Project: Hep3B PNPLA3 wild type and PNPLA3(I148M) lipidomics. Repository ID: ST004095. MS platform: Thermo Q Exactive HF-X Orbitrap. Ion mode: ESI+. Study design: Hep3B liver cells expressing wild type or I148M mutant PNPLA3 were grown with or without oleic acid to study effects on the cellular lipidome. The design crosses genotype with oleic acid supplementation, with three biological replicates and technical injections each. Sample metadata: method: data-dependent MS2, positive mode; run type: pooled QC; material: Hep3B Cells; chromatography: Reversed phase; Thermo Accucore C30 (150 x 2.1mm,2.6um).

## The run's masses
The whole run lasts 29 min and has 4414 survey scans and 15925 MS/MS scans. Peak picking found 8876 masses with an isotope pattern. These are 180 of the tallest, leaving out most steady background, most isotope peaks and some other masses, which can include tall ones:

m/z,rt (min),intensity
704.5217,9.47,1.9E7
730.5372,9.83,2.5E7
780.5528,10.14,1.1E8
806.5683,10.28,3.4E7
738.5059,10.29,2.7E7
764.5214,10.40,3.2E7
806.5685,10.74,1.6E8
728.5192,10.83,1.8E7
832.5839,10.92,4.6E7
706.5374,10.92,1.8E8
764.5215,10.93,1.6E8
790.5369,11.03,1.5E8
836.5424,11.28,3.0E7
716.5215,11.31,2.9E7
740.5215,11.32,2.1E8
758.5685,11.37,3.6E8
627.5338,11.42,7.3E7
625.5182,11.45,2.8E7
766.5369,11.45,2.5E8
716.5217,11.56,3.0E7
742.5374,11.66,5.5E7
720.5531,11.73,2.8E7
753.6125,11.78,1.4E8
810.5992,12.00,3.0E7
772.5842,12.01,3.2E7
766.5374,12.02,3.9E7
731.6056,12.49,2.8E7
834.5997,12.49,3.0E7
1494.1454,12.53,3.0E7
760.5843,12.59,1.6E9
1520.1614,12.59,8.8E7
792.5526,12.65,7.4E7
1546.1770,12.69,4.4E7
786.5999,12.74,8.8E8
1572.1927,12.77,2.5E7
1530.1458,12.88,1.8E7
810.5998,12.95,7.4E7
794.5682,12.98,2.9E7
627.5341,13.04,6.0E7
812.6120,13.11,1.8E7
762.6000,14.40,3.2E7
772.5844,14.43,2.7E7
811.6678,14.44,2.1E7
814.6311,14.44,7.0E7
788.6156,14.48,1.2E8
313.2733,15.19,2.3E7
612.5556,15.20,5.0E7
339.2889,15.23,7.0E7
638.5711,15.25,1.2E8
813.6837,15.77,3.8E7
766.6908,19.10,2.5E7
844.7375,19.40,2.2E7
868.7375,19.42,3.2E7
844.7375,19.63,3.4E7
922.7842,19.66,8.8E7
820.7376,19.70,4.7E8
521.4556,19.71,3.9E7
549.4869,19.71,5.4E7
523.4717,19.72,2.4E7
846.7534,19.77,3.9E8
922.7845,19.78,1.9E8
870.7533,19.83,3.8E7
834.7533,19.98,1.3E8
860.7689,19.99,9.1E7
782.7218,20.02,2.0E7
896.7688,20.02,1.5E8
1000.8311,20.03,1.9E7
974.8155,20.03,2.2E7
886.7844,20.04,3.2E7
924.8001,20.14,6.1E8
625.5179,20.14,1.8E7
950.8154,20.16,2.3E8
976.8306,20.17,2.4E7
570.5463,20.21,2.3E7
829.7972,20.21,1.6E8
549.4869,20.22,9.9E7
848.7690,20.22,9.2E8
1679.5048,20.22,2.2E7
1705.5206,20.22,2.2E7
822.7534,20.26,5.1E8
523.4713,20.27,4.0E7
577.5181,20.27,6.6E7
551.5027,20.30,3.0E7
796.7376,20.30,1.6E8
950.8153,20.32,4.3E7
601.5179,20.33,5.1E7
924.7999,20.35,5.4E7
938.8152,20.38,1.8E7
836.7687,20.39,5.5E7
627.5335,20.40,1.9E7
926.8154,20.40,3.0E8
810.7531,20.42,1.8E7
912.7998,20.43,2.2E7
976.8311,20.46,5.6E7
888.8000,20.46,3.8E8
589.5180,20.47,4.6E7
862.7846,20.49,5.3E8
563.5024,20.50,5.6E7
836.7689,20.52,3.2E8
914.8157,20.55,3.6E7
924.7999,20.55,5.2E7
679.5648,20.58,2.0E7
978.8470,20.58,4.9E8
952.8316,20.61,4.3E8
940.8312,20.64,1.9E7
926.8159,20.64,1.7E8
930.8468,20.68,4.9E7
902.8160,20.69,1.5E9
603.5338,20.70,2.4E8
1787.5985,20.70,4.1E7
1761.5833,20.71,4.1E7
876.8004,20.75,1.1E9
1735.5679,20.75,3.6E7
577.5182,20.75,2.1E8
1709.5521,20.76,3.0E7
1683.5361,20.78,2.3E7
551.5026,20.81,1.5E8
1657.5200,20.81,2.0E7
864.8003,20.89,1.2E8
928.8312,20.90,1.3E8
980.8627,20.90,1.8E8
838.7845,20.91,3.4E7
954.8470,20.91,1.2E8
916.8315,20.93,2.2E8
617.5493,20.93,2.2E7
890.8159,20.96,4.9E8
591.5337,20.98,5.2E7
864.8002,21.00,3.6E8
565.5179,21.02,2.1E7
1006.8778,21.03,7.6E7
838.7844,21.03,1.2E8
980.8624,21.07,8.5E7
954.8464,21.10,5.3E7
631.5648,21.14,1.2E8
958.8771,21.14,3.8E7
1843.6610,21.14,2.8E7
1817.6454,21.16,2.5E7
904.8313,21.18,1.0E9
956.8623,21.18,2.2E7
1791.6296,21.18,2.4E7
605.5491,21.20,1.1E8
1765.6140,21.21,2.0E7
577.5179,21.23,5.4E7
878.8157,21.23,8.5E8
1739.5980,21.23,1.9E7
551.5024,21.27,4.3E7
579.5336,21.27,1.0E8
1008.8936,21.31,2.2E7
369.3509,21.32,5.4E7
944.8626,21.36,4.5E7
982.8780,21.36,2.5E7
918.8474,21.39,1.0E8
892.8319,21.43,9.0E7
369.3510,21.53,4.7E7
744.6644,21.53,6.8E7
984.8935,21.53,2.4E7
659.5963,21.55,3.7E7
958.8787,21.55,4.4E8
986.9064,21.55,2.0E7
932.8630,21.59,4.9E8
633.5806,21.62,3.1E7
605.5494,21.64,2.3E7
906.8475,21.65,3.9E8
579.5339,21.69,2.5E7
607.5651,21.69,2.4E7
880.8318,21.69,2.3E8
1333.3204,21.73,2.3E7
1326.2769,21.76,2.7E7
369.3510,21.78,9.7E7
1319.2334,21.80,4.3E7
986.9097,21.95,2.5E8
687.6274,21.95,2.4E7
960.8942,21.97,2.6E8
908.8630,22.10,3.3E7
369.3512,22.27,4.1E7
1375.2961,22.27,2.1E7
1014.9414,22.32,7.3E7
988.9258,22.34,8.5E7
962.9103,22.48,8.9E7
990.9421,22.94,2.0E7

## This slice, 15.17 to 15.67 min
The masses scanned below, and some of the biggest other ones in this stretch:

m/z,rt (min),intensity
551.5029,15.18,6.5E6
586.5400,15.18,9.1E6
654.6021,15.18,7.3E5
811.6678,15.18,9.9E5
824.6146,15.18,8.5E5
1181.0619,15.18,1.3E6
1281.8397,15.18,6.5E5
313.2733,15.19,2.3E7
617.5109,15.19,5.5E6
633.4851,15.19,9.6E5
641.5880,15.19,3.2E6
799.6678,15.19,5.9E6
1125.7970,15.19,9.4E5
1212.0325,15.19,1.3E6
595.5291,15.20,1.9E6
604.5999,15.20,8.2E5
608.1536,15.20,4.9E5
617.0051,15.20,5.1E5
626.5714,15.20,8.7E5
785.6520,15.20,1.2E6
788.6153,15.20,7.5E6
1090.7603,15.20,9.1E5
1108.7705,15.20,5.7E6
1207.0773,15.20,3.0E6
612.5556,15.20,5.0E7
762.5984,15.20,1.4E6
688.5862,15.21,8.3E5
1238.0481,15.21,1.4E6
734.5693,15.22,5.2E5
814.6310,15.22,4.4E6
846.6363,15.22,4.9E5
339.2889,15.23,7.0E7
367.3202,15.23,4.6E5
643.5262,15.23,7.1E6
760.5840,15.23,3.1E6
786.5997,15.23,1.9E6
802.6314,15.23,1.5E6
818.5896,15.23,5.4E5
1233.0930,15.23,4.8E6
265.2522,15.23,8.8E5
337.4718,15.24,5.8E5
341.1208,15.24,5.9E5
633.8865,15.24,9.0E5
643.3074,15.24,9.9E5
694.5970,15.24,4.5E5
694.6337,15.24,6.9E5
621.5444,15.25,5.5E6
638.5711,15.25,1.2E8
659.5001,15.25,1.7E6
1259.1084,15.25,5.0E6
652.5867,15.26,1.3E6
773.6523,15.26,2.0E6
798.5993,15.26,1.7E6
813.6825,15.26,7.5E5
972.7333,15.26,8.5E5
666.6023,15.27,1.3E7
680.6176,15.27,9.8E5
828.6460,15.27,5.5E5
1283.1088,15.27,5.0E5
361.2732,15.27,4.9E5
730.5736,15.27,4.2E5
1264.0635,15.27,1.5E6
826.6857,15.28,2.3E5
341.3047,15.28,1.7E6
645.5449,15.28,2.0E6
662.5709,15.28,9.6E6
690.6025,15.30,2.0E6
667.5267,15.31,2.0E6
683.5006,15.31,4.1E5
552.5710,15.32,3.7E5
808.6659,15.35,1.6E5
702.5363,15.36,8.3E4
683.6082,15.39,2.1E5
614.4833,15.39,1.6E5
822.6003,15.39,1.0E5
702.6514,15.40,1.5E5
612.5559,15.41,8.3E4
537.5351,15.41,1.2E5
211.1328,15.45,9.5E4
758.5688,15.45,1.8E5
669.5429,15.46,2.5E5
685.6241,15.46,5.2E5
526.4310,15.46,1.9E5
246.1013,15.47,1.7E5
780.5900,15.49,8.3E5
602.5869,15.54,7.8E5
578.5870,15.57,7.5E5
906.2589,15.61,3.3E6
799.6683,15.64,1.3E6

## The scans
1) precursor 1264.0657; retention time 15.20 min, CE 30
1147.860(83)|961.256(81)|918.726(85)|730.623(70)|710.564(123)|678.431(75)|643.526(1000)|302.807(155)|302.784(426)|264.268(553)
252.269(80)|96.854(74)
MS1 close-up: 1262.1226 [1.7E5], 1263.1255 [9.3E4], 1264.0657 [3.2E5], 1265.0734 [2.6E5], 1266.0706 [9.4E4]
Best ion formula, uncertain: C78H144NaO10+. Another ion of the same compound would help confirm this. Some main peaks are unassigned, so the spectrum may be mixed.

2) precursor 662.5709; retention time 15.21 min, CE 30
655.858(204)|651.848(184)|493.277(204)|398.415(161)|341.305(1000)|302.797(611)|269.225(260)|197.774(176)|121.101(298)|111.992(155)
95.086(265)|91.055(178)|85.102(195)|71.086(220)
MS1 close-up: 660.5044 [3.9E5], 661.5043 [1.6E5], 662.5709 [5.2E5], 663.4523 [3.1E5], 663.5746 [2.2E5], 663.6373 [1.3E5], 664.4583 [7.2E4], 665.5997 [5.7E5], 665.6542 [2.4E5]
Ion C41H76NO5+, likely [M+NH4]+ of C41H72O5; structure open.

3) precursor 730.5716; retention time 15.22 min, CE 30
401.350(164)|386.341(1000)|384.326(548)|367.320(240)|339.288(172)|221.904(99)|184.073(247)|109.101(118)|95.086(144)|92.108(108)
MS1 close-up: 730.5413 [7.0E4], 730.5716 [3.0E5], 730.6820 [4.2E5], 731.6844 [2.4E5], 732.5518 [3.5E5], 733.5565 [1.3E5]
Formula: undetermined. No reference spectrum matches. The spectrum may be mixed.

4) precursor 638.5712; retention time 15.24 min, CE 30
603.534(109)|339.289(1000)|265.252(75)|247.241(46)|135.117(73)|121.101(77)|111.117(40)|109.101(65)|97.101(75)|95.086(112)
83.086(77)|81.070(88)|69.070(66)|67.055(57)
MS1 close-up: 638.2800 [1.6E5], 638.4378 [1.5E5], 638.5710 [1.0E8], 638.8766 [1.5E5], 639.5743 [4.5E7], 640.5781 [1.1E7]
[M+NH4]+ of DG 18:1_18:1, C39H72O5 (rule-based lipid annotation).
Assigned peaks:
  67.055 C5H7+
  69.070 C5H9+
  81.070 C6H9+
  83.086 C6H11+
  95.086 C7H11+
  97.101 C7H13+
  109.101 C8H13+
  111.117 C8H15+
  121.101 C9H13+
  135.117 C10H15+
  265.252 C18H33O+

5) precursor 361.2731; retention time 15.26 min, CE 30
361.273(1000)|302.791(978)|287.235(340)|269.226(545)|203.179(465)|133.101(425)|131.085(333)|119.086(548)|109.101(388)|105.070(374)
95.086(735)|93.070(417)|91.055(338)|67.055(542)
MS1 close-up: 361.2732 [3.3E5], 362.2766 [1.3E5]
Composition C23H37O3+; not identified further. (p = 1.00). Likely class: Glycerolipids.
Assigned peaks:
  67.055 C5H7+
  91.055 C7H7+
  93.070 C7H9+
  95.086 C7H11+
  105.070 C8H9+
  109.101 C8H13+
  119.086 C9H11+
  131.085 C10H11+
  133.101 C10H13+
  203.179 C15H23+ (loss of C8H14O3)
  361.273 C23H37O3+ precursor

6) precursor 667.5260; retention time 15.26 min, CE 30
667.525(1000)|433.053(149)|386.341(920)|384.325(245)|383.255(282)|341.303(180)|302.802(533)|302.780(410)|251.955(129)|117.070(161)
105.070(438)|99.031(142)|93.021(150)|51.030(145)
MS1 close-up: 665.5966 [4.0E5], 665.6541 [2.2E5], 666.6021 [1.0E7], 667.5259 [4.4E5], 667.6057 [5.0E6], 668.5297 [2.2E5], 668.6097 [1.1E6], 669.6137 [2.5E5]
Formula: undetermined. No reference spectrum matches. The spectrum may be mixed.

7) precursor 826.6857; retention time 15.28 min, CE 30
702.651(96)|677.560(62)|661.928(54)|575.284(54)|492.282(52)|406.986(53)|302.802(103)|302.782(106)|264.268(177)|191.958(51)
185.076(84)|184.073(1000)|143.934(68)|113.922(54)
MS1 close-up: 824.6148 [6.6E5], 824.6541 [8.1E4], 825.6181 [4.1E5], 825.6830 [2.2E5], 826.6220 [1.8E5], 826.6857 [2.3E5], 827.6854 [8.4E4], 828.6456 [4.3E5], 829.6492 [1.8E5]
Tentatively the lipid SM 43:3;O2 (C48H93N2O6P, [M+H]+). What was isolated is the M+1 isotope of that ion. (p = 0.66)

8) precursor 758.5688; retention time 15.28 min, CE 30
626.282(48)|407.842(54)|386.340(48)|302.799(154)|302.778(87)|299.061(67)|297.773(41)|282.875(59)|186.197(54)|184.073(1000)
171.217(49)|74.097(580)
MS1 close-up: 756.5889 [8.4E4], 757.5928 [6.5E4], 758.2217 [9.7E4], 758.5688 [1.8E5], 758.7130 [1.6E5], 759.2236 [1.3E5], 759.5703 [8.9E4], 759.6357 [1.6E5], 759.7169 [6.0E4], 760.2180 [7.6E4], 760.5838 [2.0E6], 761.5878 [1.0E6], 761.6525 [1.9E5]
Lipid PC 34:2 (C42H80NO8P, [M+H]+); chains and positions are not fixed. (p = 1.00).
Assigned peaks:
  74.097 C4H12N+
  184.073 C5H15NO4P+

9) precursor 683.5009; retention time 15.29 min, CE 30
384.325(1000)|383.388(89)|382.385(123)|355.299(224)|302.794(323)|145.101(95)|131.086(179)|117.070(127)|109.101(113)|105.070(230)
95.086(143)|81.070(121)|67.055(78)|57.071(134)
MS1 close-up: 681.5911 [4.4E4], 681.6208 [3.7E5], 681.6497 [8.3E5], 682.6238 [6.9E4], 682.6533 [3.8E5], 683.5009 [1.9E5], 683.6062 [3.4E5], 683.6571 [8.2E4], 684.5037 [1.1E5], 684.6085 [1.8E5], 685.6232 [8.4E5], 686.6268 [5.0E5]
Best ion formula, uncertain: C41H72KO5+. The spectrum may be mixed.
Assigned peaks:
  57.071 C4H9+
  67.055 C5H7+
  81.070 C6H9+
  95.086 C7H11+
  105.070 C8H9+
  109.101 C8H13+
  117.070 C9H9+
  131.086 C10H11+
  145.101 C11H13+

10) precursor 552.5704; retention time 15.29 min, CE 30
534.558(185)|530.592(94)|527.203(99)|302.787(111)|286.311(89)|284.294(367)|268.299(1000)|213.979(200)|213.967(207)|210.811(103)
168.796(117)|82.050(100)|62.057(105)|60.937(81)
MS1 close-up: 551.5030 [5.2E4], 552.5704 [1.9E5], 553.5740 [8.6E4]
Best ion formula, uncertain: C36H74NO2+.

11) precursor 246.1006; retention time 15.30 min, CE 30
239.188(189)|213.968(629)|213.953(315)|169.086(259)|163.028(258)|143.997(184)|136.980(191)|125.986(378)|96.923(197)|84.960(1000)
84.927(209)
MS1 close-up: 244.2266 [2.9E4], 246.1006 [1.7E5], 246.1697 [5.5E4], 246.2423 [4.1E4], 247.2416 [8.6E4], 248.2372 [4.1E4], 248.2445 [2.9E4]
Reads as calcium adduct ion (CaC9H20NO4+). This scan alone may not settle the call. (p = 0.83)

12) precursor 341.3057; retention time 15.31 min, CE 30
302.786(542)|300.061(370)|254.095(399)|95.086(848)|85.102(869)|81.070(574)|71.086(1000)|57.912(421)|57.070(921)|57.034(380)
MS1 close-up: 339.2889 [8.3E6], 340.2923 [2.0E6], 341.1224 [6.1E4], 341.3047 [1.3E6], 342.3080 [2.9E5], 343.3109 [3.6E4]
Comes out with scan 2, whose fragments include this mass, so it may be a piece broken off in the ion source. Without that clue: Probably MG 18:0, C21H42O4, as [M+H-H2O]+. (p = 0.88).
Assigned peaks:
  57.034 C3H5O+
  57.070 C4H9+
  71.086 C5H11+
  81.070 C6H9+
  85.102 C6H13+
  95.086 C7H11+

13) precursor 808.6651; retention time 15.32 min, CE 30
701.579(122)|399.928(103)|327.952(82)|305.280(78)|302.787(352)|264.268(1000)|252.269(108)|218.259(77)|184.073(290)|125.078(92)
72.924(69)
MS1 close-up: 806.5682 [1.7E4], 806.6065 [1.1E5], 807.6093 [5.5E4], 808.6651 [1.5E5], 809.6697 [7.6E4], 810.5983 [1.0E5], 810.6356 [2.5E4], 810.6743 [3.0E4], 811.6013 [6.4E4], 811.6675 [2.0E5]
Lipid: HexCer 18:1;O2/24:2 (C48H89NO8, [M+H]+).
Assigned peaks:
  252.269 C17H34N+

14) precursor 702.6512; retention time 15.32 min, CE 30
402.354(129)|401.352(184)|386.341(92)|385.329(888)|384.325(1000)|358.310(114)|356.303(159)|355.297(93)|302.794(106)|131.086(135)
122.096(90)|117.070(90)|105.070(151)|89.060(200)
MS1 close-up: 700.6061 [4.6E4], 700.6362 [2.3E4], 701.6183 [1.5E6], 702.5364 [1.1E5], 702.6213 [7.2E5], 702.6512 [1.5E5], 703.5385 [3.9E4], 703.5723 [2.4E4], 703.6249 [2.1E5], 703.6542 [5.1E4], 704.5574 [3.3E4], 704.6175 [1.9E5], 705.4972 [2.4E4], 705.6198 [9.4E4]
Formula: undetermined. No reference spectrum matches. The spectrum may be mixed.

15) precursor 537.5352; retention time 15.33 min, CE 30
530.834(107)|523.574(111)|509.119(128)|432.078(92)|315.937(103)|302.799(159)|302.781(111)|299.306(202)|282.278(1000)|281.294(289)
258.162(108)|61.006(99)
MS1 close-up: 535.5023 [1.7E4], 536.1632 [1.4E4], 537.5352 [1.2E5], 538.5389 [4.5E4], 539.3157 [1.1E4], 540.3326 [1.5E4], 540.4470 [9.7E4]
Ion C34H69N2O2+, likely [M+H]+ of C34H68N2O2; structure open.

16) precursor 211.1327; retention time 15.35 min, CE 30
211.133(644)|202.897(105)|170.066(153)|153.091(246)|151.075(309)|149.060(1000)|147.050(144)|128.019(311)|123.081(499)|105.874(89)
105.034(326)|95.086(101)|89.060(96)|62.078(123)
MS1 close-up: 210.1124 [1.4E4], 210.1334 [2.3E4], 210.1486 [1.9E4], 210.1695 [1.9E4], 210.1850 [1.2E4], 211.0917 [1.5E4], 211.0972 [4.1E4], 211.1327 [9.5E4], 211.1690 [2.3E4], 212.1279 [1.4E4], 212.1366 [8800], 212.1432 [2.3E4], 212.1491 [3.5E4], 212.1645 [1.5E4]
Formula: undetermined. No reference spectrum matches.

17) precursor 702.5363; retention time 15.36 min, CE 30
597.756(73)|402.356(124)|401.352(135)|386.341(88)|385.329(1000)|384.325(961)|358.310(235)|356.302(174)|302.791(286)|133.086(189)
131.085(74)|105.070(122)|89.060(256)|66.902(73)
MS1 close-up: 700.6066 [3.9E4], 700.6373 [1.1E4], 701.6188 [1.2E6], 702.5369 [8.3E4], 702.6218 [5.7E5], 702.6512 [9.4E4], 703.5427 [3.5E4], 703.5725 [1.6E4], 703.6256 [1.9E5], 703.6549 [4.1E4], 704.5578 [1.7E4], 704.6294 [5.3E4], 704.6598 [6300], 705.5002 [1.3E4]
Formula: undetermined. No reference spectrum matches. The spectrum may be mixed.

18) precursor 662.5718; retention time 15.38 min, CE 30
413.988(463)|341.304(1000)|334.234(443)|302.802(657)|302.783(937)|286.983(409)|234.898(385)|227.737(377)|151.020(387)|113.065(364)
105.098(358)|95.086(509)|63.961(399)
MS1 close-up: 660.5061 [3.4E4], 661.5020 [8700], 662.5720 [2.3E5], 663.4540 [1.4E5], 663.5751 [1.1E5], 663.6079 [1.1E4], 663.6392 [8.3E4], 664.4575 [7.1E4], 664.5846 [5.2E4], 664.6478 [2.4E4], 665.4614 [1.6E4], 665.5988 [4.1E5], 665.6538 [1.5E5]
Best ion formula, uncertain: C41H76NO5+. Another ion of the same compound would help confirm this. Some main peaks are unassigned, so the spectrum may be mixed.

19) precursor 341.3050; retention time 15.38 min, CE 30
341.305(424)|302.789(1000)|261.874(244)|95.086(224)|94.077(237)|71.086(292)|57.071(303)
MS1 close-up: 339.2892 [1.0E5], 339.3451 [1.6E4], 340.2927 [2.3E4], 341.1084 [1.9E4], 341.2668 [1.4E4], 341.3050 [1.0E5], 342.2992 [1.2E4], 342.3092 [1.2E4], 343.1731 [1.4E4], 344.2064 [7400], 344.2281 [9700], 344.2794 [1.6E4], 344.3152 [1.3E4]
Appears at about the same time as scan 2, which has this ion among its fragments, so it may be a piece formed before the scan. Without that clue: Composition C21H41O3+; not identified further. This scan alone may not settle the call.

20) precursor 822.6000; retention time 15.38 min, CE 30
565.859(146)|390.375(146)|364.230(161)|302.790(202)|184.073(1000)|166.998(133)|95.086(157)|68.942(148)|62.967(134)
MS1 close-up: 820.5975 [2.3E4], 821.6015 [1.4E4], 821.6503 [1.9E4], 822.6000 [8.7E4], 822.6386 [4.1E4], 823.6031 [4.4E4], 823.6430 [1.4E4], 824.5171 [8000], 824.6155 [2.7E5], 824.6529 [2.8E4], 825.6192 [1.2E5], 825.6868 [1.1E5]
Best ion formula, uncertain: C47H85NO8P+. (p = 0.75).
Assigned peaks:
  95.086 C7H11+
  184.073 C5H15NO4P+
  390.375 C26H48NO+

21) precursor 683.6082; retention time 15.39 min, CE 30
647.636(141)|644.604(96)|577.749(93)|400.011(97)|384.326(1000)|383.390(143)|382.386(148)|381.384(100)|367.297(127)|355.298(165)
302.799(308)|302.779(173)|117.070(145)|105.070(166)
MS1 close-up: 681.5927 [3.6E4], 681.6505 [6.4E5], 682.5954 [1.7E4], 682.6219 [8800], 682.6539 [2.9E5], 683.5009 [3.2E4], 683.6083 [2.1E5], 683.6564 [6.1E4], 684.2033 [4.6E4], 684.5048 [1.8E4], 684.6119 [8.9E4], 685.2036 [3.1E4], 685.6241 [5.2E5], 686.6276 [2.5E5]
Formula: undetermined. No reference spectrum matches.

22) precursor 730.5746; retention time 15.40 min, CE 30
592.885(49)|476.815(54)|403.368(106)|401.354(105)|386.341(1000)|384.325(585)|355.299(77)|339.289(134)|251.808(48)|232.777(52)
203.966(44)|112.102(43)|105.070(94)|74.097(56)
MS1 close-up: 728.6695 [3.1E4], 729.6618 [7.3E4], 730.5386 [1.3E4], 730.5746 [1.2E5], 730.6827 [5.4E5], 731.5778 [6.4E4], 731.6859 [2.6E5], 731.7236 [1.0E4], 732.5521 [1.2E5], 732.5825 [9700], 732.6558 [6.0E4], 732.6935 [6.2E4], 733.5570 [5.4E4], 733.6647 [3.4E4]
Formula: undetermined. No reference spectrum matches. The spectrum may be mixed.

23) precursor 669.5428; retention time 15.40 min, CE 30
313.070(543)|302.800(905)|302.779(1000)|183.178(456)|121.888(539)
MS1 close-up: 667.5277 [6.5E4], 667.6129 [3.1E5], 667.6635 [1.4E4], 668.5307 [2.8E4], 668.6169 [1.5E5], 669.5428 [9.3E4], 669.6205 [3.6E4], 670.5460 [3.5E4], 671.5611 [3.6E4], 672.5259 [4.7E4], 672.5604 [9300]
Likely inorganic or metal-containing ion. (p = 0.65)

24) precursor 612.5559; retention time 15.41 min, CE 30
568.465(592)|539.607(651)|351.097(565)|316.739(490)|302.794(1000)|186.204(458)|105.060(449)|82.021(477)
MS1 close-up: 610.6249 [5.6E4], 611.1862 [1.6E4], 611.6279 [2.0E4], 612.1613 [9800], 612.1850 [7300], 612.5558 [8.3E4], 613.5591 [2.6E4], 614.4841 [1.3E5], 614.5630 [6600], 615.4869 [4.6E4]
Composition C37H74NO5+; not identified further. This scan alone may not settle the call. Some main peaks are unassigned, so the spectrum may be mixed.

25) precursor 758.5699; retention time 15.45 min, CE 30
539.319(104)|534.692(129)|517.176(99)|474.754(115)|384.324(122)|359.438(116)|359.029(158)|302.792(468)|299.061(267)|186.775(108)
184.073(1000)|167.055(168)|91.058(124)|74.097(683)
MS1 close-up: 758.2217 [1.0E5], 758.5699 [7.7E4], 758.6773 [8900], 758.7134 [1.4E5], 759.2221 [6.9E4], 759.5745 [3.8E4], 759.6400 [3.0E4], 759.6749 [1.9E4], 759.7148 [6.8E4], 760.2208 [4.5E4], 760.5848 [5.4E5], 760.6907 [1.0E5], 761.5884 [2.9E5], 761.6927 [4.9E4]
Lipid PC 34:2 (C42H80NO8P, [M+H]+); chains and positions are not fixed. This scan alone may not settle the call. (p = 0.90) The spectrum may be mixed.
Assigned peaks:
  74.097 C4H12N+
  184.073 C5H15NO4P+

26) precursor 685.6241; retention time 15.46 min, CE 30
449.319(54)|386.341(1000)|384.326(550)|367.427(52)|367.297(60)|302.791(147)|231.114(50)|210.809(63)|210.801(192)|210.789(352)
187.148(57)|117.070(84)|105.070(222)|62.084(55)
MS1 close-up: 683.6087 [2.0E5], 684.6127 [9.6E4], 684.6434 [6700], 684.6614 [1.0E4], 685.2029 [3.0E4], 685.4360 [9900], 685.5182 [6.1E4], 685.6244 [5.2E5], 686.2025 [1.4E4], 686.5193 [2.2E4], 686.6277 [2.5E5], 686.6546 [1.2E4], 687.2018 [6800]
Formula: undetermined. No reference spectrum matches.

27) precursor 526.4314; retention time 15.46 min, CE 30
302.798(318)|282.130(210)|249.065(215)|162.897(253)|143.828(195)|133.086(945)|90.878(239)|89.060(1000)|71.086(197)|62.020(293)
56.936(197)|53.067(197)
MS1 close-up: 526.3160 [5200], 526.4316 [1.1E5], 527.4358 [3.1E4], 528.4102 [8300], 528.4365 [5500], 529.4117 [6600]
Formula: undetermined. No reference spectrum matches.

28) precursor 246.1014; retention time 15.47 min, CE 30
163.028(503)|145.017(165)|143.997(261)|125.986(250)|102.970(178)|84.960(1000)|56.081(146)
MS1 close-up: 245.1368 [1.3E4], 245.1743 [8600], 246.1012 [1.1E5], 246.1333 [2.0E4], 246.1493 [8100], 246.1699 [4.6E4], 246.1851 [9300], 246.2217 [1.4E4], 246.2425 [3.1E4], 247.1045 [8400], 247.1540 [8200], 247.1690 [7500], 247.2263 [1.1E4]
Reads as calcium adduct ion (CaC9H20NO4+). (p = 0.85) The spectrum may be mixed.

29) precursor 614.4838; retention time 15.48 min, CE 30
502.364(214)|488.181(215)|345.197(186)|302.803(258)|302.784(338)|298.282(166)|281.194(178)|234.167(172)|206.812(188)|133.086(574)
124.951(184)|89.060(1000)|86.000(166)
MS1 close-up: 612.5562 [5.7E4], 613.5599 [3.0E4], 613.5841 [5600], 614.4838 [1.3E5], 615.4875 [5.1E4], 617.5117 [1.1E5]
Formula: undetermined. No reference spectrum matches.

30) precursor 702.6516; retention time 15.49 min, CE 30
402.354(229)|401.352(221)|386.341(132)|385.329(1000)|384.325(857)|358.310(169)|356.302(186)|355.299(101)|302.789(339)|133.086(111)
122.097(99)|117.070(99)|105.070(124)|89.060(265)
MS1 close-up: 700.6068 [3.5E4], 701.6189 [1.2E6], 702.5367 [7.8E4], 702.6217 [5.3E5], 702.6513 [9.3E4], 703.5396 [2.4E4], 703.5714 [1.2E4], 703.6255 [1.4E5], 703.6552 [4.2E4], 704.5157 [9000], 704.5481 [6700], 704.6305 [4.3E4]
Formula: undetermined. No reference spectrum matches. The spectrum may be mixed.

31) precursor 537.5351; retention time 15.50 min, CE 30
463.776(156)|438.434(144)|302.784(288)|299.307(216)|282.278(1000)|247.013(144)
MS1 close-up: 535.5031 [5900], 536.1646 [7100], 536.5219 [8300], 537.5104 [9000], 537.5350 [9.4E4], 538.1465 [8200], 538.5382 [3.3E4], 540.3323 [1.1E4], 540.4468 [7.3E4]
Best ion formula, uncertain: C34H69N2O2+. This scan alone may not settle the call.

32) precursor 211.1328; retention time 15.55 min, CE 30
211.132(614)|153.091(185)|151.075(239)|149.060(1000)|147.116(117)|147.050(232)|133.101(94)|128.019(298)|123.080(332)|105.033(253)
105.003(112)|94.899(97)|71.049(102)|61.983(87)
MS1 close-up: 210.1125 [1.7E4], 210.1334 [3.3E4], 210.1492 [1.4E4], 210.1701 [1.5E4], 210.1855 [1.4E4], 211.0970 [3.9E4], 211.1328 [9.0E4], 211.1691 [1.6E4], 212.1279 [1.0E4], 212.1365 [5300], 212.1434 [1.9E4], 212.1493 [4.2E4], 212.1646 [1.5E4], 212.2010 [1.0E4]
Ion C12H19O3+, likely [M+H]+ of C12H18O3; structure open. (p = 0.72).
Assigned peaks:
  71.049 C4H7O+ (loss of C8H12O2)
  105.033 C7H5O+
  123.080 C8H11O+ (loss of C4H8O2)
  133.101 C10H13+ (loss of C2H6O3)
  147.116 C11H15+ (loss of CH2O2 + H2O)
  149.060 C9H9O2+
  151.075 C9H11O2+ (loss of C3H8O)
  153.091 C9H13O2+ (loss of C3H6O)
  211.132 C12H19O3+ precursor

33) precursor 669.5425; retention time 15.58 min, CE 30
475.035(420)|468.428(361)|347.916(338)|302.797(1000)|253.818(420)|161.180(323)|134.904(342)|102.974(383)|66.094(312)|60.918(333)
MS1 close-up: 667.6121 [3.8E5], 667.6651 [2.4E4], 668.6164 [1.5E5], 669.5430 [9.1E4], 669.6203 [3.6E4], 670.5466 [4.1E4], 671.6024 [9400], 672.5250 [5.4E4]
Likely inorganic or metal-containing ion. (p = 0.65)

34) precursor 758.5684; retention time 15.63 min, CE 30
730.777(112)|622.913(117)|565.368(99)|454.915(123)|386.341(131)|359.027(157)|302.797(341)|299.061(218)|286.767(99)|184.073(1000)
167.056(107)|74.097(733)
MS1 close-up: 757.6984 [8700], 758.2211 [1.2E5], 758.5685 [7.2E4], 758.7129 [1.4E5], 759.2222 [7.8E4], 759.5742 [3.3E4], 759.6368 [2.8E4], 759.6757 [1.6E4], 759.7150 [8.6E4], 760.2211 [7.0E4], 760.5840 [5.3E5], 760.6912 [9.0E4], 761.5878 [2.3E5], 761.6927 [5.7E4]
Lipid PC 34:2 (C42H80NO8P, [M+H]+); chains and positions are not fixed. (p = 1.00).
Assigned peaks:
  74.097 C4H12N+
  184.073 C5H15NO4P+

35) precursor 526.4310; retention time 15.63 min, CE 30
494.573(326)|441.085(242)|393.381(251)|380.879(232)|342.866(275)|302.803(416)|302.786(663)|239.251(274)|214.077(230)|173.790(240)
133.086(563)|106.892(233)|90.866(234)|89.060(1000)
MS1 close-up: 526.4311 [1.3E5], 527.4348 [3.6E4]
Formula: undetermined. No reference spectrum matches.

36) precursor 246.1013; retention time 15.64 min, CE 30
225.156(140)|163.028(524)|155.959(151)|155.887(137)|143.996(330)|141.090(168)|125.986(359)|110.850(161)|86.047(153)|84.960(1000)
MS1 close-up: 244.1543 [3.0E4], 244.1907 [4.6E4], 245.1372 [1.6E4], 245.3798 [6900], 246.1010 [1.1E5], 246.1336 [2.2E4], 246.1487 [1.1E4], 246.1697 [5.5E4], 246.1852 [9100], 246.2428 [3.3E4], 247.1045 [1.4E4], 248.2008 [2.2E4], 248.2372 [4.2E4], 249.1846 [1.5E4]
Reads as calcium adduct ion (CaC9H20NO4+). (p = 0.51) The spectrum may be mixed.

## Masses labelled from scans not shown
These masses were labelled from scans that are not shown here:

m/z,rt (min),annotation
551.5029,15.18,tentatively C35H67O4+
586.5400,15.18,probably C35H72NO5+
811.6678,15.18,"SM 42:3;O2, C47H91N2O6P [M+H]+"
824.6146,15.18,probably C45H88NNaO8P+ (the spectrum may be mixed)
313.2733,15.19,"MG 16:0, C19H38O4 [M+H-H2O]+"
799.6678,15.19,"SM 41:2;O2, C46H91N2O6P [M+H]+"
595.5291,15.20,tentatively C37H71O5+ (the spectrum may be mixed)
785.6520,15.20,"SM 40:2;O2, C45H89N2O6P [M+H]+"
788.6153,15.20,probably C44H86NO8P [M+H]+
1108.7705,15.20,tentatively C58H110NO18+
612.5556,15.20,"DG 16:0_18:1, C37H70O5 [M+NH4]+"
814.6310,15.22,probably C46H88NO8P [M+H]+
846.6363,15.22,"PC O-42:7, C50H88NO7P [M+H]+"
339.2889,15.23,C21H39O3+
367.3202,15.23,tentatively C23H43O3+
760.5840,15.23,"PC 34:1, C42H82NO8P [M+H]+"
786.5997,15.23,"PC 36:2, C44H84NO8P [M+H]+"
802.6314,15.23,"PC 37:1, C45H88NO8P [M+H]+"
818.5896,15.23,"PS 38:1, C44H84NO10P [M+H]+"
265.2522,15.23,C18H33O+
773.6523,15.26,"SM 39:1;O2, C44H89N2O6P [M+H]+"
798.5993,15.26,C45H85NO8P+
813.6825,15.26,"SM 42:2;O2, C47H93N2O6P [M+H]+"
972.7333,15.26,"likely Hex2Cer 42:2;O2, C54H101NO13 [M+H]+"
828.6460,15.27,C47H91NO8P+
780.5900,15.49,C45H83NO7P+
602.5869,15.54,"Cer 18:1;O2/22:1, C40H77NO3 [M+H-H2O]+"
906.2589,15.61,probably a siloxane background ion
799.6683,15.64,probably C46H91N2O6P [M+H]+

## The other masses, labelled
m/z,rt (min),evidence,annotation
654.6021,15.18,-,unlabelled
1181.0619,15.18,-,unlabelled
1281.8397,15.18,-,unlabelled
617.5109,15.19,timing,probably [M+Na]+ of the molecule that gives 612.5556 (DG 16:0_18:1)
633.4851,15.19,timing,probably [M+K]+ of the molecule that gives 612.5556 (DG 16:0_18:1)
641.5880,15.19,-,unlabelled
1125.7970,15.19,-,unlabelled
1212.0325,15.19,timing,probably [2M+Na]+ of the molecule that gives 612.5556 (DG 16:0_18:1)
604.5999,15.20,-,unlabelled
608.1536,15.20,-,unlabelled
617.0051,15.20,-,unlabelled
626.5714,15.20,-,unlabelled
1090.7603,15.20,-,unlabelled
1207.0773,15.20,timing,probably [2M+NH4]+ of the molecule that gives 612.5556 (DG 16:0_18:1)
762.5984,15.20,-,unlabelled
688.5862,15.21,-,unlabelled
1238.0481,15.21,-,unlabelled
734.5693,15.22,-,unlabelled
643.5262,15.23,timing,probably [M+Na]+ of the molecule that gives 638.5711 (DG 18:1_18:1)
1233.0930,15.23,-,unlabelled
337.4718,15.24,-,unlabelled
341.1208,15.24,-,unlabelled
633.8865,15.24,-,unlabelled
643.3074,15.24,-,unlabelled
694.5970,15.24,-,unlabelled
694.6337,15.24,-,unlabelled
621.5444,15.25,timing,probably [M+H]+ of the molecule that gives 638.5711 (DG 18:1_18:1)
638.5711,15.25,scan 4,"DG 18:1_18:1, C39H72O5 [M+NH4]+"
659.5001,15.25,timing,probably [M+K]+ of the molecule that gives 638.5711 (DG 18:1_18:1)
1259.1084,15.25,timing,probably [2M+NH4]+ of the molecule that gives 638.5711 (DG 18:1_18:1)
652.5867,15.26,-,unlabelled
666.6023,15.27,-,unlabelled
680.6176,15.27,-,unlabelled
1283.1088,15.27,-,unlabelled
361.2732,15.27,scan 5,C23H37O3+
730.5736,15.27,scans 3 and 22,unlabelled
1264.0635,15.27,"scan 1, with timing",probably [2M+Na]+ of the molecule that gives 638.5711 (DG 18:1_18:1)
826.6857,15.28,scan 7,perhaps an isotope peak of C48H94N2O6P+
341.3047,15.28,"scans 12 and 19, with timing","likely MG 18:0, C21H42O4 [M+H-H2O]+, though it may just be an in-source fragment of the molecule that gives 662.5709 (C41H72O5)"
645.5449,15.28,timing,probably [M+H]+ of the molecule that gives 662.5709 (C41H72O5)
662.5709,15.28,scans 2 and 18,probably C41H72O5 [M+NH4]+
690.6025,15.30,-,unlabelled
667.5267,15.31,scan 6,unlabelled
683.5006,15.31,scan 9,tentatively C41H72KO5+ (the spectrum may be mixed)
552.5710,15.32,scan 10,tentatively C36H74NO2+
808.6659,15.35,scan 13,"HexCer 18:1;O2/24:2, C48H89NO8 [M+H]+"
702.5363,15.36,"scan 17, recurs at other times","unlabelled (perhaps background, or a peak's tail)"
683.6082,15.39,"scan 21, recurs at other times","unlabelled (perhaps background, or a peak's tail)"
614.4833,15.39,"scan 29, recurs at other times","unlabelled (perhaps background, or a peak's tail)"
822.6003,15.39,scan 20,tentatively C47H85NO8P+
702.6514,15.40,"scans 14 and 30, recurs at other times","unlabelled (perhaps background, or a peak's tail)"
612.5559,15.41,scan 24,probably C37H74NO5+ (the spectrum may be mixed)
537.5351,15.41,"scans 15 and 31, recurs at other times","probably C34H68N2O2 [M+H]+ (perhaps background, or a peak's tail)"
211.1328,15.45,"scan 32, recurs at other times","probably C12H18O3 [M+H]+ (perhaps background, or a peak's tail)"
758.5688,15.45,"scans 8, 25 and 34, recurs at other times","PC 34:2, C42H80NO8P [M+H]+ (perhaps background, or a peak's tail)"
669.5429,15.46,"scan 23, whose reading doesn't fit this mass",unlabelled
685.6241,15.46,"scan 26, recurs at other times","unlabelled (perhaps background, or a peak's tail)"
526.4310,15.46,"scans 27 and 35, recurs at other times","unlabelled (perhaps background, or a peak's tail)"
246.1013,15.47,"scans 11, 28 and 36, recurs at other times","probably a calcium adduct ion (perhaps background, or a peak's tail)"
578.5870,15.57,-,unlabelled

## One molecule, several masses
- At 15.20 min, 5 masses probably come from one molecule, DG 16:0_18:1 (C37H70O5): 612.5556 [M+NH4]+, 617.5109 [M+Na]+, 633.4851 [M+K]+, 1212.0325 [2M+Na]+ and 1207.0773 [2M+NH4]+.
- At 15.25 min, 6 masses probably come from one molecule, DG 18:1_18:1 (C39H72O5): 638.5711 [M+NH4]+, 621.5444 [M+H]+, 643.5262 [M+Na]+, 659.5001 [M+K]+, 1264.0635 [2M+Na]+ and 1259.1084 [2M+NH4]+.
- At 15.28 min, 2 masses probably come from one molecule, C41H72O5: 662.5709 [M+NH4]+ and 645.5449 [M+H]+.